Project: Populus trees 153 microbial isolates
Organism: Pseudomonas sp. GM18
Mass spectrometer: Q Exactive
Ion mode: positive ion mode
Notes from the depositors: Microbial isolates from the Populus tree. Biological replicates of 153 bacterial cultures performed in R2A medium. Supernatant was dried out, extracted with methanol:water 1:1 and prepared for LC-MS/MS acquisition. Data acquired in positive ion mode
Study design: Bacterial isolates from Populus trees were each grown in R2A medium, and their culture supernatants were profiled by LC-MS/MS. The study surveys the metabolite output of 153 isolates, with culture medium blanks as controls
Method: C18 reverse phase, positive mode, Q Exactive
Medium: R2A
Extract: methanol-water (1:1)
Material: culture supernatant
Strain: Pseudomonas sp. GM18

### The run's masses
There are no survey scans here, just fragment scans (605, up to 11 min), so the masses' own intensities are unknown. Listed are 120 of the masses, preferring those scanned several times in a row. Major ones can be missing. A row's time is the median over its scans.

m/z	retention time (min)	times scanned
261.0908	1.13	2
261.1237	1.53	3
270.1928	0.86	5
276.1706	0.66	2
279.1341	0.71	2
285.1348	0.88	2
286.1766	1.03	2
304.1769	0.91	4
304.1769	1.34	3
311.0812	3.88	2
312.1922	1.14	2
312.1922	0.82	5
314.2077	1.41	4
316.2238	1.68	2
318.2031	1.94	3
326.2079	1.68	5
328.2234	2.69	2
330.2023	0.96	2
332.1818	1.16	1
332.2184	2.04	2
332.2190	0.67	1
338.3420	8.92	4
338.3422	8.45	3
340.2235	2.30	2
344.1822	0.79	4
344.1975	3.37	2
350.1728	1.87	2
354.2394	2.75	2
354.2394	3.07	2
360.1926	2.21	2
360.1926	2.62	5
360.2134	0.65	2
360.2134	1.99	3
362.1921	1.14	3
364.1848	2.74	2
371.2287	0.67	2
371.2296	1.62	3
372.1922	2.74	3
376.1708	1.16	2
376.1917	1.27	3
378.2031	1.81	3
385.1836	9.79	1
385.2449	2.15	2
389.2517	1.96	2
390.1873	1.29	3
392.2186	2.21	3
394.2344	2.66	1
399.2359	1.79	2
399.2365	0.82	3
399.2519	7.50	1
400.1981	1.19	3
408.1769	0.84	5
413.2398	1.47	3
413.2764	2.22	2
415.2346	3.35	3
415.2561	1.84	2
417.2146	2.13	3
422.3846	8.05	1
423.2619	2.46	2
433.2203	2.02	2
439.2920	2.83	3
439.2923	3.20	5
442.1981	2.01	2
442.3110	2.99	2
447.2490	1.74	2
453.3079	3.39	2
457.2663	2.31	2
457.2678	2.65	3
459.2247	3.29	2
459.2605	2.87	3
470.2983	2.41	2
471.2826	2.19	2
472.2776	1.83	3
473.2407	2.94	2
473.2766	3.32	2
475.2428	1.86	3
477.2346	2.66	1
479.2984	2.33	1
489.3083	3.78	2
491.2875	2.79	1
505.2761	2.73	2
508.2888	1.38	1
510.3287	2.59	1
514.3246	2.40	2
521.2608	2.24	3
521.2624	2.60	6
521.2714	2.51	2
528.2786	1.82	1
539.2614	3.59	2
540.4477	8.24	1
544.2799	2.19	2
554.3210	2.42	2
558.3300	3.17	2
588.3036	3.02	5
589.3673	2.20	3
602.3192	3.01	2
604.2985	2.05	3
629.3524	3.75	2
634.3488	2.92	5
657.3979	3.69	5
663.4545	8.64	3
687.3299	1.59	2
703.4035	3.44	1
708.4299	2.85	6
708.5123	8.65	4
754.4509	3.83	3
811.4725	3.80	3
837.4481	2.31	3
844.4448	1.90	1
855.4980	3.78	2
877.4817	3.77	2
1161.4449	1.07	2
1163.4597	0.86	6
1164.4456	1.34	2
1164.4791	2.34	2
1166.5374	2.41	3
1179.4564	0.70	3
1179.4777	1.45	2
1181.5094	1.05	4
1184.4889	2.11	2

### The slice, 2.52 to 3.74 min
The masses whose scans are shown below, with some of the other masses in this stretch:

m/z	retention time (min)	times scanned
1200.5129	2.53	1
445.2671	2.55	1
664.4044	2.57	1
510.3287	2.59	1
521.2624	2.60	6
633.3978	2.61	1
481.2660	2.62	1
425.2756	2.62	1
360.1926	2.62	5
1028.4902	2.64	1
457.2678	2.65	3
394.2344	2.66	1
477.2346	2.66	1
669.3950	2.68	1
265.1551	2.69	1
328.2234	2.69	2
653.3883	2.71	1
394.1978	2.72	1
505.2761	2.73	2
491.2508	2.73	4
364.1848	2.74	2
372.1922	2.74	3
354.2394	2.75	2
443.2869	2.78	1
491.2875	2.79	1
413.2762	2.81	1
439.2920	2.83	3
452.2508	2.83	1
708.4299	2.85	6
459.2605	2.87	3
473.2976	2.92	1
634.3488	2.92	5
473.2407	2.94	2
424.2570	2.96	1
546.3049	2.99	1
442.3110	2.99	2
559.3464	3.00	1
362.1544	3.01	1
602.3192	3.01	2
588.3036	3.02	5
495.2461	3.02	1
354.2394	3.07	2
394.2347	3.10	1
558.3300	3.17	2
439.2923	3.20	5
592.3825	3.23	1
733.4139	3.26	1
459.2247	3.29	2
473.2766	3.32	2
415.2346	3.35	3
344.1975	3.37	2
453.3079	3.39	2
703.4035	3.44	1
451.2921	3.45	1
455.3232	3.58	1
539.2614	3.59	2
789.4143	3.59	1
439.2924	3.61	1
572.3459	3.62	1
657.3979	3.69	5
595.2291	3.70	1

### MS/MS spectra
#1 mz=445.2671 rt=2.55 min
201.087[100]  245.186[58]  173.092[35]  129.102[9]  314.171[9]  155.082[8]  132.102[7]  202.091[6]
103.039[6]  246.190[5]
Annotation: Ion C20H37N4O7+, likely [M+H]+ of C20H36N4O7; structure open. Likely class: Polypeptides.
Annotated peaks: m/z 103.039 C4H7O3+; m/z 132.102 C6H14NO2+; m/z 155.082 C7H11N2O2+; m/z 173.092 C7H13N2O3+; m/z 201.087 C8H13N2O4+; m/z 245.186 C12H25N2O3+; m/z 314.171 C14H24N3O5+

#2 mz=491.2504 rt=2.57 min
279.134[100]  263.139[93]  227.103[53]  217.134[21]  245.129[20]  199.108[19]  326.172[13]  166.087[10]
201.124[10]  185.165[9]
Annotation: Ion C24H35N4O7+, likely [M+H]+ of C24H34N4O7; structure open.
Annotated peaks: m/z 166.087 C9H12NO2+; m/z 185.165 C10H21N2O+; m/z 199.108 C9H15N2O3+; m/z 201.124 C9H17N2O3+; m/z 217.134 C13H17N2O+; m/z 227.103 C10H15N2O4+; m/z 245.129 C14H17N2O2+; m/z 263.139 C14H19N2O3+; m/z 279.134 C14H19N2O4+; m/z 326.172 C15H24N3O5+

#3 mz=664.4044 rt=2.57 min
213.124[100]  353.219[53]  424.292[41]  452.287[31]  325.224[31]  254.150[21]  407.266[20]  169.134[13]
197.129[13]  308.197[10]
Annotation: Ion C32H54N7O8+, likely [M+H]+ of C32H53N7O8; structure open. Likely class: Polypeptides.
Annotated peaks: m/z 169.134 C9H17N2O+; m/z 197.129 C10H17N2O2+; m/z 213.124 C10H17N2O3+; m/z 254.150 C12H20N3O3+; m/z 308.197 C16H26N3O3+; m/z 325.224 C16H29N4O3+; m/z 353.219 C17H29N4O4+; m/z 452.287 C22H38N5O5+

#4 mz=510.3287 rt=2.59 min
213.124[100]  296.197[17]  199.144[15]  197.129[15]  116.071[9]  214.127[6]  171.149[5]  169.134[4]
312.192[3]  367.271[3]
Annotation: Ion C25H44N5O6+, likely [M+H]+ of C25H43N5O6; structure open. Likely class: Polypeptides.
Annotated peaks: m/z 116.071 C5H10NO2+; m/z 169.134 C9H17N2O+; m/z 171.149 C9H19N2O+; m/z 197.129 C10H17N2O2+; m/z 199.144 C10H19N2O2+; m/z 213.124 C10H17N2O3+; m/z 296.197 C15H26N3O3+
Candidates for C25H43N5O6 [M+H]+, with the chance of each: 49% CC(C)C(N)C(=O)NC(C(=O)NC(C(=O)N1CCCC1C(=O)N1CCCC1C(=O)O)C(C)C)C(C)C; 3% CC(C)C(N)C(=O)NC(C(=O)N1CCCC1C(=O)NC(C(=O)N1CCCC1C(=O)O)C(C)C)C(C)C; 48% not listed

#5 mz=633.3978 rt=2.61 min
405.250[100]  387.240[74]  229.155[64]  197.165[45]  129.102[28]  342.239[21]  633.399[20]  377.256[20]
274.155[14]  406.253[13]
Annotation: Ion C32H53N6O7+, likely [M+H]+ of C32H52N6O7; structure open.
Annotated peaks: m/z 197.165 C11H21N2O+; m/z 229.155 C11H21N2O3+; m/z 274.155 C15H20N3O2+; m/z 342.239 C17H32N3O4+; m/z 387.240 C21H31N4O3+; m/z 405.250 C21H33N4O4+; m/z 633.399 C32H53N6O7+ precursor

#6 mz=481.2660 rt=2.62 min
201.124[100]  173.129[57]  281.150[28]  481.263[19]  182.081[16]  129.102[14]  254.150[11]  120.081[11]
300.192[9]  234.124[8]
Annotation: Ion C23H37N4O7+, likely [M+H]+ of C23H36N4O7; structure open. Likely class: Polypeptides.
Annotated peaks: m/z 120.081 C8H10N+; m/z 173.129 C8H17N2O2+; m/z 182.081 C9H12NO3+; m/z 201.124 C9H17N2O3+; m/z 234.124 C12H16N3O2+; m/z 254.150 C12H20N3O3+; m/z 281.150 C14H21N2O4+; m/z 300.192 C14H26N3O4+; m/z 481.263 C23H37N4O7+ precursor
Candidates for C23H36N4O7 [M+H]+, with the chance of each: 6% CCC(C)C(NC(=O)C(N)CO)C(=O)NC(C(=O)NC(Cc1ccc(O)cc1)C(=O)O)C(C)C (in silico); 4% CC(C)CC(NC(=O)C(N)CO)C(=O)NC(C(=O)NC(Cc1ccc(O)cc1)C(=O)O)C(C)C (in silico); 90% not listed

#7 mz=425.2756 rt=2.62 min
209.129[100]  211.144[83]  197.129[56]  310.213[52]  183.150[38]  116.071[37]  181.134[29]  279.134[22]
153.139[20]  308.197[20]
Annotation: Ion C21H37N4O5+, likely [M+H]+ of C21H36N4O5; structure open.
Annotated peaks: m/z 116.071 C5H10NO2+; m/z 153.139 C9H17N2+; m/z 181.134 C10H17N2O+; m/z 183.150 C10H19N2O+; m/z 197.129 C10H17N2O2+; m/z 209.129 C11H17N2O2+; m/z 211.144 C11H19N2O2+; m/z 279.134 C14H19N2O4+; m/z 308.197 C16H26N3O3+; m/z 310.213 C16H28N3O3+

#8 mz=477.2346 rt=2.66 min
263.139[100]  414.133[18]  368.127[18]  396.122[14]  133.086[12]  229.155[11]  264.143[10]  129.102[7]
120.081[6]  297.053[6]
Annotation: Ion C23H33N4O7+, likely [M+H]+ of C23H32N4O7; structure open.
Annotated peaks: m/z 120.081 C8H10N+; m/z 133.086 C6H13O3+; m/z 229.155 C11H21N2O3+; m/z 263.139 C14H19N2O3+; m/z 368.127 C21H20O6+•
Candidates for C23H32N4O7 [M+H]+, with the chance of each: 7% CC(C)C(N)C(=O)NC(CC(=O)O)C(=O)N1CCCC1C(=O)NC(Cc1ccccc1)C(=O)O (in silico); 3% CC(C)(C)OC(=O)NCC(=O)NCC(=O)N1CCCC1C(=O)NC(Cc1ccccc1)C(=O)O; 90% not listed

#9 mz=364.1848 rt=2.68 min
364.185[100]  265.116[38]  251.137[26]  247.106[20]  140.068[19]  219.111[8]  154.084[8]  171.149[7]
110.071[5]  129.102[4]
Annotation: Ion C16H27N3NaO5+, likely [M+Na]+ of C16H27N3O5; structure open.
Annotated peaks: m/z 110.071 C5H8N3+; m/z 140.068 C5H11NNaO2+; m/z 154.084 C6H13NNaO2+; m/z 171.149 C9H19N2O+; m/z 219.111 C10H16N2NaO2+; m/z 247.106 C11H16N2NaO3+; m/z 251.137 C11H20N2NaO3+; m/z 265.116 C11H18N2NaO4+ (loss of C5H9NO); m/z 364.185 C16H27N3NaO5+ precursor

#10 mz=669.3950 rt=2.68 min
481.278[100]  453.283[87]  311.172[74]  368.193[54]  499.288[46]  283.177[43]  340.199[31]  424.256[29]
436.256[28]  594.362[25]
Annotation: Ion C30H53N8O9+, likely [M+H]+ of C30H52N8O9; structure open. Likely class: Polypeptides.
Annotated peaks: m/z 283.177 C13H23N4O3+; m/z 340.199 C15H26N5O4+; m/z 368.193 C16H26N5O5+; m/z 481.278 C22H37N6O6+; m/z 499.288 C22H39N6O7+; m/z 594.362 C28H48N7O7+ (loss of C2H5NO2)

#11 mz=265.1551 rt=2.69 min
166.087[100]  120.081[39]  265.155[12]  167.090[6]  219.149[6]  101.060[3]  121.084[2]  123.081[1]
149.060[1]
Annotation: Composition C14H21N2O3+; not identified further. Likely class: Carboxylic acids and derivatives.
Annotated peaks: m/z 120.081 C8H10N+; m/z 166.087 C9H12NO2+ (loss of C5H9NO); m/z 219.149 C13H19N2O+ (loss of CH2O2); m/z 265.155 C14H21N2O3+ precursor

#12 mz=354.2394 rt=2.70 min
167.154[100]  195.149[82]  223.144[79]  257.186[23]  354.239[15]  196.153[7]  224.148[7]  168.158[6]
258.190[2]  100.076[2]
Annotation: Ion C18H32N3O4+, likely [M+H]+ of C18H31N3O4; structure open. Likely class: Carboxylic acids and derivatives.
Annotated peaks: m/z 167.154 C10H19N2+; m/z 195.149 C11H19N2O+; m/z 223.144 C12H19N2O2+; m/z 257.186 C13H25N2O3+ (loss of C5H7NO); m/z 354.239 C18H32N3O4+ precursor

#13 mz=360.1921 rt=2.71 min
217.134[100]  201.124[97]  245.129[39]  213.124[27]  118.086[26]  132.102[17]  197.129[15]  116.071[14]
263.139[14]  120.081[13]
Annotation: Ion C19H26N3O4+, likely [M+H]+ of C19H25N3O4; structure open. Likely class: Polypeptides.
Annotated peaks: m/z 116.071 C5H10NO2+; m/z 118.086 C5H12NO2+; m/z 120.081 C8H10N+; m/z 132.102 C6H14NO2+; m/z 197.129 C10H17N2O2+; m/z 201.124 C9H17N2O3+; m/z 213.124 C10H17N2O3+; m/z 217.134 C13H17N2O+; m/z 245.129 C14H17N2O2+; m/z 263.139 C14H19N2O3+ (loss of C5H7NO)
Candidates for C19H25N3O4 [M+H]+, with the chance of each: 46% Pro-Phe-Pro, O=C(NC(Cc1ccccc1)C(=O)N1CCCC1C(=O)O)C1CCCN1; 19% Phe-Pro-Pro, NC(Cc1ccccc1)C(=O)N1CCCC1C(=O)N1CCCC1C(=O)O; 35% not listed

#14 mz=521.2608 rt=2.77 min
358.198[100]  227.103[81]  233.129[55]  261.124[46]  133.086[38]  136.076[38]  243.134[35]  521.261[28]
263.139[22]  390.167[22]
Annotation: Ion C25H37N4O8+, likely [M+H]+ of C25H36N4O8; structure open.
Annotated peaks: m/z 133.086 C6H13O3+; m/z 136.076 C8H10NO+; m/z 227.103 C10H15N2O4+; m/z 233.129 C13H17N2O2+; m/z 243.134 C11H19N2O4+; m/z 261.124 C14H17N2O3+; m/z 263.139 C14H19N2O3+; m/z 358.198 C16H28N3O6+; m/z 390.167 C19H24N3O6+; m/z 521.261 C25H37N4O8+ precursor

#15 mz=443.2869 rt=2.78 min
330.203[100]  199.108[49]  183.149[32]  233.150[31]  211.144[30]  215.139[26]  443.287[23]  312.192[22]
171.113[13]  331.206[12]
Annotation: Ion C21H39N4O6+, likely [M+H]+ of C21H38N4O6; structure open. Likely class: Polypeptides.
Annotated peaks: m/z 171.113 C8H15N2O2+; m/z 183.149 C10H19N2O+; m/z 199.108 C9H15N2O3+; m/z 211.144 C11H19N2O2+; m/z 215.139 C10H19N2O3+; m/z 233.150 C10H21N2O4+; m/z 312.192 C15H26N3O4+; m/z 330.203 C15H28N3O5+; m/z 443.287 C21H39N4O6+ precursor

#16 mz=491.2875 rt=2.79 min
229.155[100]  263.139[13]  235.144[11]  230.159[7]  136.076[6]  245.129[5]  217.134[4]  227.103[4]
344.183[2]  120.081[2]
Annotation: Composition C25H39N4O6+; not identified further. Likely class: Carboxylic acids and derivatives.
Annotated peaks: m/z 136.076 C8H10NO+; m/z 217.134 C13H17N2O+; m/z 229.155 C11H21N2O3+; m/z 235.144 C13H19N2O2+; m/z 245.129 C14H17N2O2+; m/z 263.139 C14H19N2O3+

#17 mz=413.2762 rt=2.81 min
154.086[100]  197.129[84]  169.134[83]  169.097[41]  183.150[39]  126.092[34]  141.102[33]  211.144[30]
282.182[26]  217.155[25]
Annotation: Ion C20H37N4O5+, likely [M+H]+ of C20H36N4O5; structure open.
Annotated peaks: m/z 126.092 C7H12NO+; m/z 141.102 C7H13N2O+; m/z 154.086 C8H12NO2+; m/z 169.097 C8H13N2O2+; m/z 169.134 C9H17N2O+; m/z 183.150 C10H19N2O+; m/z 197.129 C10H17N2O2+; m/z 211.144 C11H19N2O2+; m/z 217.155 C10H21N2O3+; m/z 282.182 C14H24N3O3+

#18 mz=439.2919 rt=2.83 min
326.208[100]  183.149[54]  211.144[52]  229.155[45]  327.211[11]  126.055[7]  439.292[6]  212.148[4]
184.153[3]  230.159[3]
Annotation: Ion C22H39N4O5+, likely [M+H]+ of C22H38N4O5; structure open. Likely class: Polypeptides.
Annotated peaks: m/z 126.055 C6H8NO2+; m/z 183.149 C10H19N2O+; m/z 211.144 C11H19N2O2+; m/z 229.155 C11H21N2O3+; m/z 326.208 C16H28N3O4+; m/z 439.292 C22H39N4O5+ precursor
Candidates for C22H38N4O5 [M+H]+, with the chance of each: 9% CC(C)CC(N)C(=O)N1CCCC1C(=O)N1CCCC1C(=O)NC(CC(C)C)C(=O)O; 7% CCC(C)C(N)C(=O)N1CCCC1C(=O)N1CCCC1C(=O)NC(CC(C)C)C(=O)O (in silico); 4% CCC(C)C(NC(=O)C1CCCN1C(=O)C1CCCN1C(=O)C(N)CC(C)C)C(=O)O (in silico); 4% CCC(C)C(N)C(=O)N1CCCC1C(=O)N1CCCC1C(=O)NC(C(=O)O)C(C)CC (in silico); 76% not listed

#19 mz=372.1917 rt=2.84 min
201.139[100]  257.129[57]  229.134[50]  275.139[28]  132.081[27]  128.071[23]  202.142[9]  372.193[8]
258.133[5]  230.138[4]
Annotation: Ion C20H26N3O4+, likely [M+H]+ of C20H25N3O4; structure open. Likely class: Carboxylic acids and derivatives.
Annotated peaks: m/z 128.071 C6H10NO2+; m/z 132.081 C9H10N+; m/z 201.139 C13H17N2+; m/z 229.134 C14H17N2O+; m/z 257.129 C15H17N2O2+; m/z 275.139 C15H19N2O3+ (loss of C5H7NO); m/z 372.193 C20H26N3O4+ precursor

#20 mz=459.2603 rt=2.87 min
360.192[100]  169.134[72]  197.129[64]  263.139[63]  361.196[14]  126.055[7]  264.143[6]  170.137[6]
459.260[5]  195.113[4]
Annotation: Ion C24H35N4O5+, likely [M+H]+ of C24H34N4O5; structure open. Likely class: Polypeptides.
Annotated peaks: m/z 126.055 C6H8NO2+; m/z 169.134 C9H17N2O+; m/z 195.113 C10H15N2O2+; m/z 197.129 C10H17N2O2+; m/z 263.139 C14H19N2O3+; m/z 360.192 C19H26N3O4+ (loss of C5H9NO); m/z 459.260 C24H35N4O5+ precursor
Candidates for C24H34N4O5 [M+H]+, with the chance of each: 23% CC(C)C(N)C(=O)N1CCCC1C(=O)N1CCCC1C(=O)NC(Cc1ccccc1)C(=O)O (in silico); 77% not listed

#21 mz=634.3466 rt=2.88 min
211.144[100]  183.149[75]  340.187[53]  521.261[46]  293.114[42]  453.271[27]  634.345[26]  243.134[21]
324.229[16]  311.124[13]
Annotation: Ion C31H48N5O9+, likely [M+H]+ of C31H47N5O9; structure open. Likely class: Polypeptides.
Annotated peaks: m/z 183.149 C10H19N2O+; m/z 211.144 C11H19N2O2+; m/z 243.134 C11H19N2O4+; m/z 293.114 C14H17N2O5+; m/z 311.124 C14H19N2O6+; m/z 324.229 C17H30N3O3+; m/z 340.187 C16H26N3O5+; m/z 453.271 C22H37N4O6+; m/z 521.261 C25H37N4O8+; m/z 634.345 C31H48N5O9+ precursor

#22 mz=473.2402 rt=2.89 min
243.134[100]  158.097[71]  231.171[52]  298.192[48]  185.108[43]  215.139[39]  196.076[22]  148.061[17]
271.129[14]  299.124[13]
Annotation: Ion C24H33N4O6+, likely [M+H]+ of C24H32N4O6; structure open.
Annotated peaks: m/z 148.061 C5H10NO4+; m/z 158.097 C11H12N+; m/z 185.108 C12H13N2+; m/z 196.076 C13H10NO+; m/z 215.139 C10H19N2O3+; m/z 231.171 C11H23N2O3+; m/z 243.134 C11H19N2O4+; m/z 271.129 C12H19N2O5+; m/z 298.192 C18H24N3O+; m/z 299.124 C13H19N2O6+

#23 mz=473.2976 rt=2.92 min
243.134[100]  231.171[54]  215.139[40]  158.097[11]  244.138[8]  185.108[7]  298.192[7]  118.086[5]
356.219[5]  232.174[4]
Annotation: Ion C22H41N4O7+, likely [M+H]+ of C22H40N4O7; structure open.
Annotated peaks: m/z 118.086 C5H12NO2+; m/z 158.097 C11H12N+; m/z 185.108 C12H13N2+; m/z 215.139 C10H19N2O3+; m/z 231.171 C11H23N2O3+; m/z 243.134 C11H19N2O4+; m/z 356.219 C17H30N3O5+

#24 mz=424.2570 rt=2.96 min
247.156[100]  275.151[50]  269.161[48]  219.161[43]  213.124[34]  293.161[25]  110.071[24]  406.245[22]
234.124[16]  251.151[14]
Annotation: Ion C20H34N5O5+, likely [M+H]+ of C20H33N5O5; structure open. Likely class: Polypeptides.
Annotated peaks: m/z 110.071 C5H8N3+; m/z 213.124 C10H17N2O3+; m/z 219.161 C12H19N4+; m/z 234.124 C12H16N3O2+; m/z 247.156 C13H19N4O+; m/z 251.151 C12H19N4O2+; m/z 269.161 C12H21N4O3+; m/z 275.151 C14H19N4O2+; m/z 293.161 C14H21N4O3+; m/z 406.245 C20H32N5O4+ (loss of H2O)

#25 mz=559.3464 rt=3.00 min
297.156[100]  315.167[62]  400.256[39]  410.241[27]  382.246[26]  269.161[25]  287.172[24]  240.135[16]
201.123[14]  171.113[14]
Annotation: Ion C25H47N6O8+, likely [M+H]+ of C25H46N6O8; structure open. Likely class: Carboxylic acids and derivatives.
Annotated peaks: m/z 171.113 C8H15N2O2+; m/z 201.123 C9H17N2O3+; m/z 240.135 C11H18N3O3+; m/z 269.161 C12H21N4O3+; m/z 287.172 C12H23N4O4+; m/z 297.156 C13H21N4O4+; m/z 315.167 C13H23N4O5+; m/z 382.246 C18H32N5O4+; m/z 400.256 C18H34N5O5+; m/z 410.241 C19H32N5O5+

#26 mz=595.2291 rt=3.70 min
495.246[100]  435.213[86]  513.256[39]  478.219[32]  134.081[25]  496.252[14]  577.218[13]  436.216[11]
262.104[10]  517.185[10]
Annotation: Tentative formulas, best first: C26H40N2NaO10S+ 0.08. Mass differences fit H2O to 577.218. Small ions: 134.081 C5H12NO3+.

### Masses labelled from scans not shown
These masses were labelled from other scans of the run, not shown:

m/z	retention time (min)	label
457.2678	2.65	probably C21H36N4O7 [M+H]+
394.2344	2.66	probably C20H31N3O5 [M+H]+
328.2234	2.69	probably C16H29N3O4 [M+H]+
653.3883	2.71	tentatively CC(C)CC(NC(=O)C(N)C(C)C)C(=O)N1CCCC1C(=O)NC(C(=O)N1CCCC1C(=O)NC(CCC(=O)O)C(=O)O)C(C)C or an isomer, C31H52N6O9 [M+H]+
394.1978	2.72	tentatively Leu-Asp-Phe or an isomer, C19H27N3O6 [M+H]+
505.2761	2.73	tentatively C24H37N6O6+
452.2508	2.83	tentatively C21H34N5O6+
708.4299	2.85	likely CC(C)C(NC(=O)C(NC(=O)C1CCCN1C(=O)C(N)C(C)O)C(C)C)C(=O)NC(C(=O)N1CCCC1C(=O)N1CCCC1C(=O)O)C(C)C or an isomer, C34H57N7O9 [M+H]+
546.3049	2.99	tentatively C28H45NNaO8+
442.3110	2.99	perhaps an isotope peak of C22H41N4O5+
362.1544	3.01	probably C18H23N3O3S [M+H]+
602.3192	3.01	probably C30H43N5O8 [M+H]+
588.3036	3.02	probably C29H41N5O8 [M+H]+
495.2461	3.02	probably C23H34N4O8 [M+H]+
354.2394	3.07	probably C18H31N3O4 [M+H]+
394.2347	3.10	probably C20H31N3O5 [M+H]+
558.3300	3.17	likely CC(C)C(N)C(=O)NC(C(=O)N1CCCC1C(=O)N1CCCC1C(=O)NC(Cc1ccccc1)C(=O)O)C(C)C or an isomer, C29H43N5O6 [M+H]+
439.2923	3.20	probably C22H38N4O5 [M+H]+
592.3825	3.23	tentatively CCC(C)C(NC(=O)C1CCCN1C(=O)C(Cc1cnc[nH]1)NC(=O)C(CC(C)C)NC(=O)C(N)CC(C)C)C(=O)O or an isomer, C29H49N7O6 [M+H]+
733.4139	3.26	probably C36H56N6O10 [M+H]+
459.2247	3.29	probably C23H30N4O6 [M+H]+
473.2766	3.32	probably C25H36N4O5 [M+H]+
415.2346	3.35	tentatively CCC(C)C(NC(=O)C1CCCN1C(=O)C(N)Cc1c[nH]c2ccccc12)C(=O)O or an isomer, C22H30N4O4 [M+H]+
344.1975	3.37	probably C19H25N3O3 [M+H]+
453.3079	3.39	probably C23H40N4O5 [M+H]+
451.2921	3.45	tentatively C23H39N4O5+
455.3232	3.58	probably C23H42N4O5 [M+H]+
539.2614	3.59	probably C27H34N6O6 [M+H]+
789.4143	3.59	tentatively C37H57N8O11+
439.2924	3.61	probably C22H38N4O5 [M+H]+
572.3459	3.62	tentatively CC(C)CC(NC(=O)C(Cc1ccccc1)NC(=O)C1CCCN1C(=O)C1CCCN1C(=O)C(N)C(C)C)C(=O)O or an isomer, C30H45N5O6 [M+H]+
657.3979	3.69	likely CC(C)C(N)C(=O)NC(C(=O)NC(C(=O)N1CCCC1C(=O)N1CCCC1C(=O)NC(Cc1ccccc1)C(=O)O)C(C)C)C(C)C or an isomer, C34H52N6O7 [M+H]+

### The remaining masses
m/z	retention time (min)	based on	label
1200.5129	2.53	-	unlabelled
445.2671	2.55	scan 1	probably C20H36N4O7 [M+H]+
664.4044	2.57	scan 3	probably C32H53N7O8 [M+H]+
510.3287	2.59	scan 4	probably C25H43N5O6 [M+H]+
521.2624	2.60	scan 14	probably C25H36N4O8 [M+H]+
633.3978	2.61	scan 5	probably C32H52N6O7 [M+H]+
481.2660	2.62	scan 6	probably C23H36N4O7 [M+H]+
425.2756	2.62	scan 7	probably C21H36N4O5 [M+H]+
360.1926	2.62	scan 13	probably C19H25N3O4 [M+H]+
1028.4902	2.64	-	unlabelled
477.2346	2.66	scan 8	probably C23H32N4O7 [M+H]+
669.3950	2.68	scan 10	probably C30H52N8O9 [M+H]+
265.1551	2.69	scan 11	C14H21N2O3+
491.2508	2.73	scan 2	probably C24H34N4O7 [M+H]+
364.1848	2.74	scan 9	probably C16H27N3O5 [M+Na]+
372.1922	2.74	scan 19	probably C20H25N3O4 [M+H]+
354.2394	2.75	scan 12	probably C18H31N3O4 [M+H]+
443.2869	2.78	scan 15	probably C21H38N4O6 [M+H]+
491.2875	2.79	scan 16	C25H39N4O6+
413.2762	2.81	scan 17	probably C20H36N4O5 [M+H]+
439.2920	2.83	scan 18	probably C22H38N4O5 [M+H]+
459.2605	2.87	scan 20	probably C24H34N4O5 [M+H]+
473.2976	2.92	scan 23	probably C22H40N4O7 [M+H]+
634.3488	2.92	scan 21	probably C31H47N5O9 [M+H]+
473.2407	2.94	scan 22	probably C24H32N4O6 [M+H]+
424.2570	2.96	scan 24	probably C20H33N5O5 [M+H]+
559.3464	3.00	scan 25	probably C25H46N6O8 [M+H]+
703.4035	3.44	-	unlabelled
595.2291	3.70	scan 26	unlabelled